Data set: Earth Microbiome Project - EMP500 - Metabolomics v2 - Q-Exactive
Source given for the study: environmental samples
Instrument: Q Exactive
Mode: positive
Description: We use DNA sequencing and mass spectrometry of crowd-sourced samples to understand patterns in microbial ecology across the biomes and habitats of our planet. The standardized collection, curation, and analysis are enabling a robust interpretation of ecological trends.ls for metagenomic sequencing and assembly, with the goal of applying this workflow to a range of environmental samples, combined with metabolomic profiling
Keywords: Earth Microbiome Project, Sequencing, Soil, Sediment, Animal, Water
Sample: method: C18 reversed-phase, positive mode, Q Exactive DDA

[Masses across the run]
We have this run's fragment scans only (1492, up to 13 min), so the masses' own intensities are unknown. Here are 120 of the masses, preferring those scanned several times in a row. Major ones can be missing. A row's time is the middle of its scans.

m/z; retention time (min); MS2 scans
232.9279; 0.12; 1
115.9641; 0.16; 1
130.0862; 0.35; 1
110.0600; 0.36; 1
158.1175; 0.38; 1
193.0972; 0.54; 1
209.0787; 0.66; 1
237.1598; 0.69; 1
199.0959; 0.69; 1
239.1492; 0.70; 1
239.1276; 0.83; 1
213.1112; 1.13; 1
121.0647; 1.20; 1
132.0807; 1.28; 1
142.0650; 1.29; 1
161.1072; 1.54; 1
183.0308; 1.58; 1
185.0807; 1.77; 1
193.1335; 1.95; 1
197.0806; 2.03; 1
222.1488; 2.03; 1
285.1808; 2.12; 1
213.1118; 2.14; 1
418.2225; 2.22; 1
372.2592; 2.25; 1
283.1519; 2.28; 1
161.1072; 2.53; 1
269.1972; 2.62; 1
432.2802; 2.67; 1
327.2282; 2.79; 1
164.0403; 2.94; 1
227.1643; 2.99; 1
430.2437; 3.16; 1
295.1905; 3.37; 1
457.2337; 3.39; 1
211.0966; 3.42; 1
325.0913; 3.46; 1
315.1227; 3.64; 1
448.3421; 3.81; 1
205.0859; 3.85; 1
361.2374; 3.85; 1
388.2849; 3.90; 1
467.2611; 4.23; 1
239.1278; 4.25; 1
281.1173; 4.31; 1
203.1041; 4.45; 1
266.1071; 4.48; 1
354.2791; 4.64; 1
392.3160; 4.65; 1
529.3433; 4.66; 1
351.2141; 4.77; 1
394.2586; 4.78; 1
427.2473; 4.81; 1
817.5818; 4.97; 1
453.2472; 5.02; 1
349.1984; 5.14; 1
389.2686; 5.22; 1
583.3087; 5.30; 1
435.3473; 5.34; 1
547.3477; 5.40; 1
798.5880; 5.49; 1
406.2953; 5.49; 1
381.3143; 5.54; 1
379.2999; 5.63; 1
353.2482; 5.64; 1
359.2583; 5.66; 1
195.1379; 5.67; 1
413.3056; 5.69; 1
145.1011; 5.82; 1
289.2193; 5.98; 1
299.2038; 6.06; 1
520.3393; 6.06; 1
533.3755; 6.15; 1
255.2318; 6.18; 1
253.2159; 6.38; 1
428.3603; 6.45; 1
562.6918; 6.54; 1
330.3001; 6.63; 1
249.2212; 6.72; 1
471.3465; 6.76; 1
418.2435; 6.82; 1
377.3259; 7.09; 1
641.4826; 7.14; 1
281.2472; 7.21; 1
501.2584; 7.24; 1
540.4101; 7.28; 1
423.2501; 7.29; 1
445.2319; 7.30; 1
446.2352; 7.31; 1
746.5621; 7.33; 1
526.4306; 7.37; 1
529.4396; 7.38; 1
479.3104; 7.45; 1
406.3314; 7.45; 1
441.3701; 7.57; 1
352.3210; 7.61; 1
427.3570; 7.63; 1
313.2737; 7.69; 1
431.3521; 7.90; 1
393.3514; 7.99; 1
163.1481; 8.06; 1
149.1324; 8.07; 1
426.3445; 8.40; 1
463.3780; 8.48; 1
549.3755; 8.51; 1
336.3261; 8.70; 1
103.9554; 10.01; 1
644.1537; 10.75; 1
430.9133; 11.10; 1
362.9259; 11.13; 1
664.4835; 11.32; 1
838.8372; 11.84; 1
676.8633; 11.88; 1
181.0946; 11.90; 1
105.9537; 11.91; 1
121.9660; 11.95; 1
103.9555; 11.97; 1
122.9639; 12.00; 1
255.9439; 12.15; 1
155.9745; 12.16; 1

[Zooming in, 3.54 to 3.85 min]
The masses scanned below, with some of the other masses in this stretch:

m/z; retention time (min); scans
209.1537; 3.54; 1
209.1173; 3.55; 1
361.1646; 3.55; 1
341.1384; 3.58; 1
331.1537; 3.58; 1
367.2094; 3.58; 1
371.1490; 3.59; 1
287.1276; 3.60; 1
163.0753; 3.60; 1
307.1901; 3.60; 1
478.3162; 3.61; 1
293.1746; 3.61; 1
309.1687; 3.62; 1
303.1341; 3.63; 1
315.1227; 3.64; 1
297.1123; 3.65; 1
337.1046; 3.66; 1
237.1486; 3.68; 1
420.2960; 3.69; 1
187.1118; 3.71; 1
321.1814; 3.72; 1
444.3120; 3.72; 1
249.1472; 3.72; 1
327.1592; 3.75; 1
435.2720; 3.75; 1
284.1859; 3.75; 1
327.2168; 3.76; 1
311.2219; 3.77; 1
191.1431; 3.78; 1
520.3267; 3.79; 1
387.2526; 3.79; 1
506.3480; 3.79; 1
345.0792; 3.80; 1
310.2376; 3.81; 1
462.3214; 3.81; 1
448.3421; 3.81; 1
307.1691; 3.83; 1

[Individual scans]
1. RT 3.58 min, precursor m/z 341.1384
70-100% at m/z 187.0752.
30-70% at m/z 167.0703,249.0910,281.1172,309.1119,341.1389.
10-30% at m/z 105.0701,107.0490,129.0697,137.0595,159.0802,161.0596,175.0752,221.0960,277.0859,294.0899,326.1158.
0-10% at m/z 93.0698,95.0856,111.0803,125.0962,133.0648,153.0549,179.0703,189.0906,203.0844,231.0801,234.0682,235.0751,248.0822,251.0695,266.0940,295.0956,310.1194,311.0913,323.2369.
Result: Ion formula C20H21O5+; adduct and structure open. Estimated probability 0.98.
Fragment ions: 341.1389 = C20H21O5+ precursor; 326.1158 = C19H18O5+•; 311.0913 = C18H15O5+ (C2H6 lost); 309.1119 = C19H17O4+ (CH4O lost); 295.0956 = C18H15O4+ (C2H6O lost); 281.1172 = C18H17O3+ (C2H4O2 lost); 277.0859 = C18H13O3+; 251.0695 = C16H11O3+ (C4H10O2 lost); 249.0910 = C17H13O2+ (C3H8O3 lost); 235.0751 = C16H11O2+; 231.0801 = C17H11O+; 221.0960 = C16H13O+; 189.0906 = C12H13O2+; 187.0752 = C12H11O2+; 179.0703 = C10H11O3+; 175.0752 = C11H11O2+; 167.0703 = C9H11O3+; 161.0596 = C10H9O2+; 159.0802 = C11H11O+; 153.0549 = C8H9O3+; 137.0595 = C8H9O2+; 133.0648 = C9H9O+; 129.0697 = C10H9+; 125.0962 = C8H13O+; 111.0803 = C7H11O+; 107.0490 = C7H7O+; 105.0701 = C8H9+; 95.0856 = C7H11+; 93.0698 = C7H9+

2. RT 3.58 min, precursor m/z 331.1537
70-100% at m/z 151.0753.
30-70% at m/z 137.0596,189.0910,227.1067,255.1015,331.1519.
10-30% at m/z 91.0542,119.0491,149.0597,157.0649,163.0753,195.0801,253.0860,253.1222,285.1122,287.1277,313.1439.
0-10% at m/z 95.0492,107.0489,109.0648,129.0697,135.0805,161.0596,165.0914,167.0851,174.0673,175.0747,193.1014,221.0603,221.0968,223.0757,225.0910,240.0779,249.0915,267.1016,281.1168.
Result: Ion formula C19H23O5+; adduct and structure open. Estimated probability 1.00.
Fragment ions: 331.1519 = C19H23O5+ precursor; 313.1439 = C19H21O4+ (H2O lost); 287.1277 = C17H19O4+ (C2H4O lost); 285.1122 = C17H17O4+ (C2H6O lost); 281.1168 = C18H17O3+; 267.1016 = C17H15O3+; 255.1015 = C16H15O3+ (C3H8O2 lost); 253.1222 = C17H17O2+ (C2H6O3 lost); 253.0860 = C16H13O3+; 249.0915 = C17H13O2+; 227.1067 = C15H15O2+; 225.0910 = C15H13O2+; 221.0968 = C16H13O+; 195.0801 = C14H11O+; 193.1014 = C15H13+; 189.0910 = C12H13O2+; 175.0747 = C11H11O2+; 167.0851 = C13H11+; 165.0914 = C10H13O2+; 163.0753 = C10H11O2+; 161.0596 = C10H9O2+; 157.0649 = C11H9O+; 151.0753 = C9H11O2+; 149.0597 = C9H9O2+; 137.0596 = C8H9O2+; 135.0805 = C9H11O+; 129.0697 = C10H9+; 119.0491 = C8H7O+; 107.0489 = C7H7O+; 95.0492 = C6H7O+; 91.0542 = C7H7+

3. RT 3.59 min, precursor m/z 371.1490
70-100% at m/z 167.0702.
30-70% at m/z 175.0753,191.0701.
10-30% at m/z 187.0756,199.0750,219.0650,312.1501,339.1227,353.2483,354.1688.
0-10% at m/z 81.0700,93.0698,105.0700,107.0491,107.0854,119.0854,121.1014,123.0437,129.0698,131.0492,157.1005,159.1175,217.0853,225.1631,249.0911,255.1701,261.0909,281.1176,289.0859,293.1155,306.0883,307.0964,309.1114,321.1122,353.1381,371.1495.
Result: Best ion formula, uncertain: C21H23O6+. Estimated probability 0.81.
Fragment ions: 371.1495 = C21H23O6+ precursor; 353.1381 = C21H21O5+ (H2O lost); 339.1227 = C20H19O5+ (CH4O lost); 321.1122 = C20H17O4+; 309.1114 = C19H17O4+ (C2H6O2 lost); 307.0964 = C19H15O4+; 289.0859 = C19H13O3+; 281.1176 = C18H17O3+ (C3H6O3 lost); 261.0909 = C18H13O2+; 249.0911 = C17H13O2+; 225.1631 = C17H21+; 219.0650 = C12H11O4+; 217.0853 = C13H13O3+; 199.0750 = C13H11O2+; 191.0701 = C11H11O3+; 187.0756 = C12H11O2+; 175.0753 = C11H11O2+; 167.0702 = C9H11O3+; 159.1175 = C12H15+; 157.1005 = C12H13+; 131.0492 = C9H7O+; 129.0698 = C10H9+; 123.0437 = C7H7O2+; 119.0854 = C9H11+; 107.0854 = C8H11+; 107.0491 = C7H7O+; 105.0700 = C8H9+; 93.0698 = C7H9+; 81.0700 = C6H9+

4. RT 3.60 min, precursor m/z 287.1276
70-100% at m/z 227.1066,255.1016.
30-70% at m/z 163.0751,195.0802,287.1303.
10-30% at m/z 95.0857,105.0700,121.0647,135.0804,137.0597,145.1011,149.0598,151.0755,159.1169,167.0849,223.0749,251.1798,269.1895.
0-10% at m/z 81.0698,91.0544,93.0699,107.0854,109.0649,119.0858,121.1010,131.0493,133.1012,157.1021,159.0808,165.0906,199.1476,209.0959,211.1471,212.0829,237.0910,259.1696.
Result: C17H19O4+; most likely C17H18O4 as [M+H]+. No structure assigned. Estimated probability 0.94.
Fragment ions: 287.1303 = C17H19O4+ precursor; 255.1016 = C16H15O3+ (CH4O lost); 237.0910 = C16H13O2+; 227.1066 = C15H15O2+ (C2H4O2 lost); 223.0749 = C15H11O2+; 209.0959 = C15H13O+ (C2H6O3 lost); 199.1476 = C15H19+ (C2O4 lost); 195.0802 = C14H11O+ (C3H8O3 lost); 167.0849 = C13H11+; 165.0906 = C10H13O2+; 163.0751 = C10H11O2+; 159.1169 = C12H15+; 159.0808 = C11H11O+; 157.1021 = C12H13+; 151.0755 = C9H11O2+; 149.0598 = C9H9O2+; 137.0597 = C8H9O2+; 135.0804 = C9H11O+; 131.0493 = C9H7O+; 121.0647 = C8H9O+; 119.0858 = C9H11+; 109.0649 = C7H9O+; 107.0854 = C8H11+; 105.0700 = C8H9+; 95.0857 = C7H11+; 93.0699 = C7H9+; 91.0544 = C7H7+; 81.0698 = C6H9+

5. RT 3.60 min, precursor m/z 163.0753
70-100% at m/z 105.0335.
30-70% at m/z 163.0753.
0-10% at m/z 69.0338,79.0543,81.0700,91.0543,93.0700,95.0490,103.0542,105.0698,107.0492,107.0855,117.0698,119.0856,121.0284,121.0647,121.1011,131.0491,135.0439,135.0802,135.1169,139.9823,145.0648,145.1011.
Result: Ion formula C10H11O2+; adduct and structure open. Estimated probability 1.00.
Fragment ions: 163.0753 = C10H11O2+ precursor; 131.0491 = C9H7O+ (CH4O lost); 107.0855 = C8H11+ (C2O2 lost); 105.0335 = C7H5O+ (C3H6O lost); 93.0700 = C7H9+ (C3H2O2 lost); 69.0338 = C4H5O+ (C6H6O lost)

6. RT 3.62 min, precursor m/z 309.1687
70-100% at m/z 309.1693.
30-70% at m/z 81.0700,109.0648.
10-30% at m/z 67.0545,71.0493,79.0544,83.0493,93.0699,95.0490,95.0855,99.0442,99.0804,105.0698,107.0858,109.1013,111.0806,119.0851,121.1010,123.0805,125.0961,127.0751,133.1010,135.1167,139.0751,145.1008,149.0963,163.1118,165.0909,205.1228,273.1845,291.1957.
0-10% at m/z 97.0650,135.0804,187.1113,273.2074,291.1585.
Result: Ion formula C17H25O5+; adduct and structure open. This ion alone may not settle the call. Estimated probability 0.91.
Fragment ions: 309.1693 = C17H25O5+ precursor; 291.1585 = C17H23O4+ (H2O lost); 205.1228 = C13H17O2+; 187.1113 = C13H15O+; 165.0909 = C10H13O2+; 163.1118 = C11H15O+; 149.0963 = C10H13O+; 139.0751 = C8H11O2+; 135.1167 = C10H15+; 135.0804 = C9H11O+; 127.0751 = C7H11O2+; 125.0961 = C8H13O+; 123.0805 = C8H11O+; 119.0851 = C9H11+; 111.0806 = C7H11O+; 109.1013 = C8H13+; 109.0648 = C7H9O+; 107.0858 = C8H11+; 105.0698 = C8H9+; 99.0804 = C6H11O+; 99.0442 = C5H7O2+; 97.0650 = C6H9O+; 95.0855 = C7H11+; 95.0490 = C6H7O+; 93.0699 = C7H9+; 83.0493 = C5H7O+; 81.0700 = C6H9+; 79.0544 = C6H7+; 71.0493 = C4H7O+; 67.0545 = C5H7+

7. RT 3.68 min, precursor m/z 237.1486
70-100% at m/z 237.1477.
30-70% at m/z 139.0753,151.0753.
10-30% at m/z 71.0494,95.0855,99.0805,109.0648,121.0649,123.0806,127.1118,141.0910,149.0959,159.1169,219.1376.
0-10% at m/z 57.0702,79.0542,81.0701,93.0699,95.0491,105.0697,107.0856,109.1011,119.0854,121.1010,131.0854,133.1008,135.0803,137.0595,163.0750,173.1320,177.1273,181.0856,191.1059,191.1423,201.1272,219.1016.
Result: Ion formula C14H21O3+; adduct and structure open. Estimated probability 1.00.
Fragment ions: 237.1477 = C14H21O3+ precursor; 219.1376 = C14H19O2+ (H2O lost); 201.1272 = C14H17O+ (2 H2O lost); 191.1423 = C13H19O+ (CH2O2 lost); 191.1059 = C12H15O2+ (C2H6O lost); 181.0856 = C10H13O3+ (C4H8 lost); 177.1273 = C12H17O+ (C2H4O2 lost); 173.1320 = C13H17+ (CH2O2 + H2O lost); 163.0750 = C10H11O2+ (C4H10O lost); 159.1169 = C12H15+ (C2H6O3 lost); 151.0753 = C9H11O2+ (C5H10O lost); 149.0959 = C10H13O+ (C4H8O2 lost); 141.0910 = C8H13O2+ (C6H8O lost); 139.0753 = C8H11O2+ (C6H10O lost); 137.0595 = C8H9O2+; 135.0803 = C9H11O+; 131.0854 = C10H11+; 127.1118 = C8H15O+; 123.0806 = C8H11O+; 121.0649 = C8H9O+; 119.0854 = C9H11+; 109.1011 = C8H13+; 109.0648 = C7H9O+; 107.0856 = C8H11+; 105.0697 = C8H9+; 99.0805 = C6H11O+; 95.0855 = C7H11+; 95.0491 = C6H7O+; 93.0699 = C7H9+; 81.0701 = C6H9+; 79.0542 = C6H7+; 71.0494 = C4H7O+; 57.0702 = C4H9+

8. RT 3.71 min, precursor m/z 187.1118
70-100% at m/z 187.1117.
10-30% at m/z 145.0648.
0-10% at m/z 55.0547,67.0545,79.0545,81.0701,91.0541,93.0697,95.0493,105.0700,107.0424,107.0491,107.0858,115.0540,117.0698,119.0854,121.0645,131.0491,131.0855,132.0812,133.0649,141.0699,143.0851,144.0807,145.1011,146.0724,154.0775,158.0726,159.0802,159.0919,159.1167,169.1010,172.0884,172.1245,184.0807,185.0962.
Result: Ion formula C13H15O+; adduct and structure open. Estimated probability 0.99.
Fragment ions: 187.1117 = C13H15O+ precursor; 169.1010 = C13H13+ (H2O lost); 159.1167 = C12H15+ (CO lost); 159.0802 = C11H11O+ (C2H4 lost); 145.0648 = C10H9O+ (C3H6 lost); 133.0649 = C9H9O+ (C4H6 lost); 131.0855 = C10H11+ (C3H4O lost); 131.0491 = C9H7O+ (C4H8 lost); 121.0645 = C8H9O+ (C5H6 lost); 117.0698 = C9H9+ (C4H6O lost); 107.0491 = C7H7O+ (C6H8 lost); 105.0700 = C8H9+ (C5H6O lost); 93.0697 = C7H9+ (C6H6O lost); 55.0547 = C4H7+

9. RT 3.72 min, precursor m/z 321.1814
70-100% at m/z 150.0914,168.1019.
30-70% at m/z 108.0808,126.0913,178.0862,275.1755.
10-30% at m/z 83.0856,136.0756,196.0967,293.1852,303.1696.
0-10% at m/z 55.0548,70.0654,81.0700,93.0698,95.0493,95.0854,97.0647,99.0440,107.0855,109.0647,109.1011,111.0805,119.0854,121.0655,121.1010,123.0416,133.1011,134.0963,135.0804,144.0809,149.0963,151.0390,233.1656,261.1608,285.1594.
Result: C17H25N2O4+; most likely C17H24N2O4 as [M+H]+. No structure assigned. Estimated probability 0.90.
Fragment ions: 303.1696 = C17H23N2O3+ (H2O lost); 293.1852 = C16H25N2O3+ (CO lost); 275.1755 = C16H23N2O2+ (CH2O2 lost); 233.1656 = C14H21N2O+ (C3H4O3 lost); 196.0967 = C10H14NO3+; 178.0862 = C10H12NO2+; 168.1019 = C9H14NO2+; 150.0914 = C9H12NO+; 144.0809 = C10H10N+; 136.0756 = C8H10NO+; 134.0963 = C9H12N+; 126.0913 = C7H12NO+; 108.0808 = C7H10N+; 93.0698 = C7H9+; 83.0856 = C6H11+; 81.0700 = C6H9+; 55.0548 = C4H7+

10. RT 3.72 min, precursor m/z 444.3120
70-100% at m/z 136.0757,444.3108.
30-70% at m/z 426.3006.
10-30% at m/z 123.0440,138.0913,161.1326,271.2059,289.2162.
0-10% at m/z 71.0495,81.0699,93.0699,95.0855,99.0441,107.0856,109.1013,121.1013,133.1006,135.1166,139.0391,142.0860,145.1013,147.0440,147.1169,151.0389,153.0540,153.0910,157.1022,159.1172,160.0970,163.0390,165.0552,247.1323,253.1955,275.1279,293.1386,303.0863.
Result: Ion formula C27H42NO4+; adduct and structure open. Estimated probability 0.99.
Fragment ions: 444.3108 = C27H42NO4+ precursor; 426.3006 = C27H40NO3+ (H2O lost); 289.2162 = C19H29O2+; 275.1279 = C16H19O4+; 271.2059 = C19H27O+; 253.1955 = C19H25+; 247.1323 = C15H19O3+; 161.1326 = C12H17+; 160.0970 = C7H14NO3+; 151.0389 = C8H7O3+; 138.0913 = C8H12NO+; 136.0757 = C8H10NO+; 123.0440 = C7H7O2+; 109.1013 = C8H13+; 81.0699 = C6H9+

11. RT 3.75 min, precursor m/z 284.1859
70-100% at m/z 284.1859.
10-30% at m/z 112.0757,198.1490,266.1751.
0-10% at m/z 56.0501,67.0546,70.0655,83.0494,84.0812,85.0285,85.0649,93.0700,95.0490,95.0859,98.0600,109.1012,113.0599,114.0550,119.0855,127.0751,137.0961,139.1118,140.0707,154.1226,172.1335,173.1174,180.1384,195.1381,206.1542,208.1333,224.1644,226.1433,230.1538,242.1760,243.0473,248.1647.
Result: Ion formula C15H26NO4+; adduct and structure open. Estimated probability 1.00.
Fragment ions: 284.1859 = C15H26NO4+ precursor; 266.1751 = C15H24NO3+ (H2O lost); 248.1647 = C15H22NO2+ (2 H2O lost); 230.1538 = C15H20NO+ (3 H2O lost); 226.1433 = C12H20NO3+ (C3H6O lost); 224.1644 = C13H22NO2+ (C2H4O2 lost); 208.1333 = C12H18NO2+ (C3H8O2 lost); 206.1542 = C13H20NO+ (C2H6O3 lost); 198.1490 = C11H20NO2+ (C4H6O2 lost); 195.1381 = C12H19O2+ (C3H7NO2 lost); 180.1384 = C11H18NO+; 173.1174 = C9H17O3+; 172.1335 = C9H18NO2+; 154.1226 = C9H16NO+; 140.0707 = C7H10NO2+; 139.1118 = C9H15O+; 137.0961 = C9H13O+; 127.0751 = C7H11O2+; 119.0855 = C9H11+; 114.0550 = C5H8NO2+; 113.0599 = C6H9O2+; 112.0757 = C6H10NO+; 109.1012 = C8H13+; 98.0600 = C5H8NO+; 95.0859 = C7H11+; 95.0490 = C6H7O+; 93.0700 = C7H9+; 85.0649 = C5H9O+; 85.0285 = C4H5O2+; 84.0812 = C5H10N+; 83.0494 = C5H7O+; 70.0655 = C4H8N+; 67.0546 = C5H7+; 56.0501 = C3H6N+

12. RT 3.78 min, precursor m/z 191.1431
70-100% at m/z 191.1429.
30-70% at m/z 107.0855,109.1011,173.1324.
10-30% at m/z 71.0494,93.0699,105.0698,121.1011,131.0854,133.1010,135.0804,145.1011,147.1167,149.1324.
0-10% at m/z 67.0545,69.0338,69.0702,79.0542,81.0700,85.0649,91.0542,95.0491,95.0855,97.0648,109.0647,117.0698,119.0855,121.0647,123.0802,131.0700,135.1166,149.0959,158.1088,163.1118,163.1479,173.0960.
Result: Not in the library, but it fragments like b-Caryophyllene oxide (C=C1CCC2OC2(C)CCC2C1CC2(C)C) offset by -30.0470 = -C2H6. 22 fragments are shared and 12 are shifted. Ion C13H19O+, neutral C13H18O. The formula is firmer than the structure.
Fragment ions: 191.1429 = C13H19O+ precursor; 173.1324 = C13H17+ (H2O lost); 163.1479 = C12H19+ (CO lost); 149.1324 = C11H17+ (C2H2O lost); 149.0959 = C10H13O+ (C3H6 lost); 135.1166 = C10H15+ (C3H4O lost); 135.0804 = C9H11O+ (C4H8 lost); 131.0854 = C10H11+ (C3H8O lost); 123.0802 = C8H11O+ (C5H8 lost); 121.0647 = C8H9O+ (C5H10 lost); 119.0855 = C9H11+ (C4H8O lost); 117.0698 = C9H9+ (C4H10O lost); 109.1011 = C8H13+ (C5H6O lost); 109.0647 = C7H9O+ (C6H10 lost); 107.0855 = C8H11+ (C5H8O lost); 105.0698 = C8H9+ (C5H10O lost); 97.0648 = C6H9O+ (C7H10 lost); 95.0855 = C7H11+ (C6H8O lost); 95.0491 = C6H7O+ (C7H12 lost); 93.0699 = C7H9+ (C6H10O lost); 91.0542 = C7H7+; 85.0649 = C5H9O+; 81.0700 = C6H9+; 79.0542 = C6H7+; 69.0702 = C5H9+; 67.0545 = C5H7+

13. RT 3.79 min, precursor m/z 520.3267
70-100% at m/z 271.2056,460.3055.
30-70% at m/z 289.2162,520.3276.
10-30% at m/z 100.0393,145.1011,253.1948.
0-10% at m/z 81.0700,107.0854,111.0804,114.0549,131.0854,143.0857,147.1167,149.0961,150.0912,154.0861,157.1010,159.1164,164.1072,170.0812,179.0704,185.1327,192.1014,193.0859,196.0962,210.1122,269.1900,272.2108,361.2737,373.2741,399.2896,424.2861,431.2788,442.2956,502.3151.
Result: C29H46NO7+; most likely C29H45NO7 as [M+H]+. No structure assigned. Estimated probability 0.82.
Fragment ions: 520.3276 = C29H46NO7+ precursor; 502.3151 = C29H44NO6+ (H2O lost); 460.3055 = C27H42NO5+ (C2H4O2 lost); 442.2956 = C27H40NO4+ (C2H6O3 lost); 431.2788 = C26H39O5+ (C3H7NO2 lost); 373.2741 = C24H37O3+; 361.2737 = C23H37O3+; 289.2162 = C19H29O2+; 271.2056 = C19H27O+; 253.1948 = C19H25+; 210.1122 = C11H16NO3+; 196.0962 = C10H14NO3+; 192.1014 = C11H14NO2+; 179.0704 = C10H11O3+; 170.0812 = C8H12NO3+; 159.1164 = C12H15+; 114.0549 = C5H8NO2+; 107.0854 = C8H11+; 100.0393 = C4H6NO2+

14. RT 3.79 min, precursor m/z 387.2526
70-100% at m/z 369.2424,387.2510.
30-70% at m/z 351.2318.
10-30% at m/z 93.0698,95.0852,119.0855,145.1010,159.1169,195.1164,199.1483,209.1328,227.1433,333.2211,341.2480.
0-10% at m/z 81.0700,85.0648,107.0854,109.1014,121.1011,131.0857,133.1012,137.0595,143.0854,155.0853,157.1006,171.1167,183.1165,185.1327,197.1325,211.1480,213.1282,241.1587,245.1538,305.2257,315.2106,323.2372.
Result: Ion formula C24H35O4+; adduct and structure open. Estimated probability 1.00.
Fragment ions: 387.2510 = C24H35O4+ precursor; 369.2424 = C24H33O3+ (H2O lost); 351.2318 = C24H31O2+ (2 H2O lost); 341.2480 = C23H33O2+ (CH2O2 lost); 333.2211 = C24H29O+ (3 H2O lost); 323.2372 = C23H31O+ (CH2O2 + H2O lost); 315.2106 = C24H27+; 305.2257 = C23H29+; 245.1538 = C16H21O2+; 241.1587 = C17H21O+; 227.1433 = C16H19O+; 213.1282 = C15H17O+; 211.1480 = C16H19+; 209.1328 = C16H17+; 199.1483 = C15H19+; 197.1325 = C15H17+; 195.1164 = C15H15+; 185.1327 = C14H17+; 183.1165 = C14H15+; 171.1167 = C13H15+; 159.1169 = C12H15+; 157.1006 = C12H13+; 155.0853 = C12H11+; 143.0854 = C11H11+; 137.0595 = C8H9O2+; 131.0857 = C10H11+; 119.0855 = C9H11+; 109.1014 = C8H13+; 107.0854 = C8H11+; 95.0852 = C7H11+; 93.0698 = C7H9+; 85.0648 = C5H9O+; 81.0700 = C6H9+

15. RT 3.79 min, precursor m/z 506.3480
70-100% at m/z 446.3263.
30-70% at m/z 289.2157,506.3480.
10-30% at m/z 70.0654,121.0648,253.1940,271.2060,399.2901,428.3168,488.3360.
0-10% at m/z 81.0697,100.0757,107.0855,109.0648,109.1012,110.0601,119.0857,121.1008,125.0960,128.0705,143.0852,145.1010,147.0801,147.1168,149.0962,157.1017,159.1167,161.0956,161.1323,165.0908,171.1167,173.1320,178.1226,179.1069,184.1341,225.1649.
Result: Ion formula C29H48NO6+; adduct and structure open. Estimated probability 0.97.
Fragment ions: 506.3480 = C29H48NO6+ precursor; 488.3360 = C29H46NO5+ (H2O lost); 446.3263 = C27H44NO4+ (C2H4O2 lost); 428.3168 = C27H42NO3+ (C2H6O3 lost); 399.2901 = C26H39O3+; 289.2157 = C19H29O2+; 271.2060 = C19H27O+; 253.1940 = C19H25+; 178.1226 = C11H16NO+; 165.0908 = C10H13O2+; 161.1323 = C12H17+; 161.0956 = C11H13O+; 159.1167 = C12H15+; 157.1017 = C12H13+; 147.0801 = C10H11O+; 128.0705 = C6H10NO2+; 121.0648 = C8H9O+; 109.1012 = C8H13+; 109.0648 = C7H9O+; 107.0855 = C8H11+; 100.0757 = C5H10NO+; 70.0654 = C4H8N+

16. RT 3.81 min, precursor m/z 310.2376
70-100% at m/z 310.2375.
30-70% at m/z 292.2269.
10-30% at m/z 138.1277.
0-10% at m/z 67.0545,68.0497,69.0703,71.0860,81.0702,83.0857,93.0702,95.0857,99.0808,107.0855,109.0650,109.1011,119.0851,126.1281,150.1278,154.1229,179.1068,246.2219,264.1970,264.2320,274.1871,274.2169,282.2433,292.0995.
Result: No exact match. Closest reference: FA 18:3;O2 ([M+H]+ 311.2217), shifted by -0.9840 (+HN -O). (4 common, 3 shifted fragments) So [M+H]+ of C18H31NO3. The scaffold is a hypothesis.
Fragment ions: 310.2375 = C18H32NO3+ precursor; 292.2269 = C18H30NO2+ (H2O lost); 274.2169 = C18H28NO+ (2 H2O lost); 264.2320 = C17H30NO+ (CH2O2 lost); 246.2219 = C17H28N+ (CH2O2 + H2O lost); 150.1278 = C10H16N+; 109.1011 = C8H13+; 107.0855 = C8H11+; 99.0808 = C6H11O+; 95.0857 = C7H11+; 93.0702 = C7H9+; 83.0857 = C6H11+; 81.0702 = C6H9+

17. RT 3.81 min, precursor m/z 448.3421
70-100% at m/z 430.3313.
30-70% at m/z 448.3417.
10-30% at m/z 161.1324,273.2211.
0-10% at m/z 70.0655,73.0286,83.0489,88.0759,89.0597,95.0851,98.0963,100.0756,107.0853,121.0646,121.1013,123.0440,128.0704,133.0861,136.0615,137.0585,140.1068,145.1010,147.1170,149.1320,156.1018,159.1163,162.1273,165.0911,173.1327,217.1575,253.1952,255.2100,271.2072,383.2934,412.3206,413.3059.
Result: Ion formula C27H46NO4+; adduct and structure open. Estimated probability 1.00.
Fragment ions: 448.3417 = C27H46NO4+ precursor; 430.3313 = C27H44NO3+ (H2O lost); 383.2934 = C26H39O2+; 273.2211 = C19H29O+; 255.2100 = C19H27+; 162.1273 = C11H16N+; 161.1324 = C12H17+; 140.1068 = C8H14NO+; 128.0704 = C6H10NO2+

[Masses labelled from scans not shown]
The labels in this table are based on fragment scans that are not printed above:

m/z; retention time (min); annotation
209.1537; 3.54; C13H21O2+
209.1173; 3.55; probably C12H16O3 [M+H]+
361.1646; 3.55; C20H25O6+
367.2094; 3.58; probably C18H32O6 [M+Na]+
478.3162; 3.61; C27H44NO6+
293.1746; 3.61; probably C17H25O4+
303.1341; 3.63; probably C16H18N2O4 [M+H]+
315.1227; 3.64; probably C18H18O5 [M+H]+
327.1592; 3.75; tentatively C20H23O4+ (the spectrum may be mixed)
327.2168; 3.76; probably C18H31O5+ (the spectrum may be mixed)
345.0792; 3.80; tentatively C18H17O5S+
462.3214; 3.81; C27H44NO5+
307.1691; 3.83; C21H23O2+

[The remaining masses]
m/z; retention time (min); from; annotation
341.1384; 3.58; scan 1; C20H21O5+
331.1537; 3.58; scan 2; C19H23O5+
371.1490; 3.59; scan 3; tentatively C21H23O6+
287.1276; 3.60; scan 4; probably C17H18O4 [M+H]+
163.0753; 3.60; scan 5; C10H11O2+
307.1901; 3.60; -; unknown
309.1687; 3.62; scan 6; probably C17H25O5+
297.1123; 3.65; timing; probably [M+H-H2O]+ of the molecule that gives 315.1227 (C18H18O5)
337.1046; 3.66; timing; probably [M+Na]+ of the molecule that gives 315.1227 (C18H18O5)
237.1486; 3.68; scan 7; C14H21O3+
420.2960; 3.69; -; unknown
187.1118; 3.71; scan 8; C13H15O+
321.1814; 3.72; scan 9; probably C17H24N2O4 [M+H]+
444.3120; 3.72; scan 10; C27H42NO4+
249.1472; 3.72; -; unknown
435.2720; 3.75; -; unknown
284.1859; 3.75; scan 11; C15H26NO4+
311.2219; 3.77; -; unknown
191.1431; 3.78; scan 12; C13H19O+
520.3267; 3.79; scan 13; probably C29H45NO7 [M+H]+
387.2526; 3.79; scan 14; C24H35O4+
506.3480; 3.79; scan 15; C29H48NO6+
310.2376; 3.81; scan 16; probably C18H31NO3 [M+H]+
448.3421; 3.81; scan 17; C27H46NO4+

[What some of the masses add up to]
- At 3.64 min, 3 masses probably come from one molecule, C18H18O5: 315.1227 [M+H]+, 337.1046 [M+Na]+ and 297.1123 [M+H-H2O]+.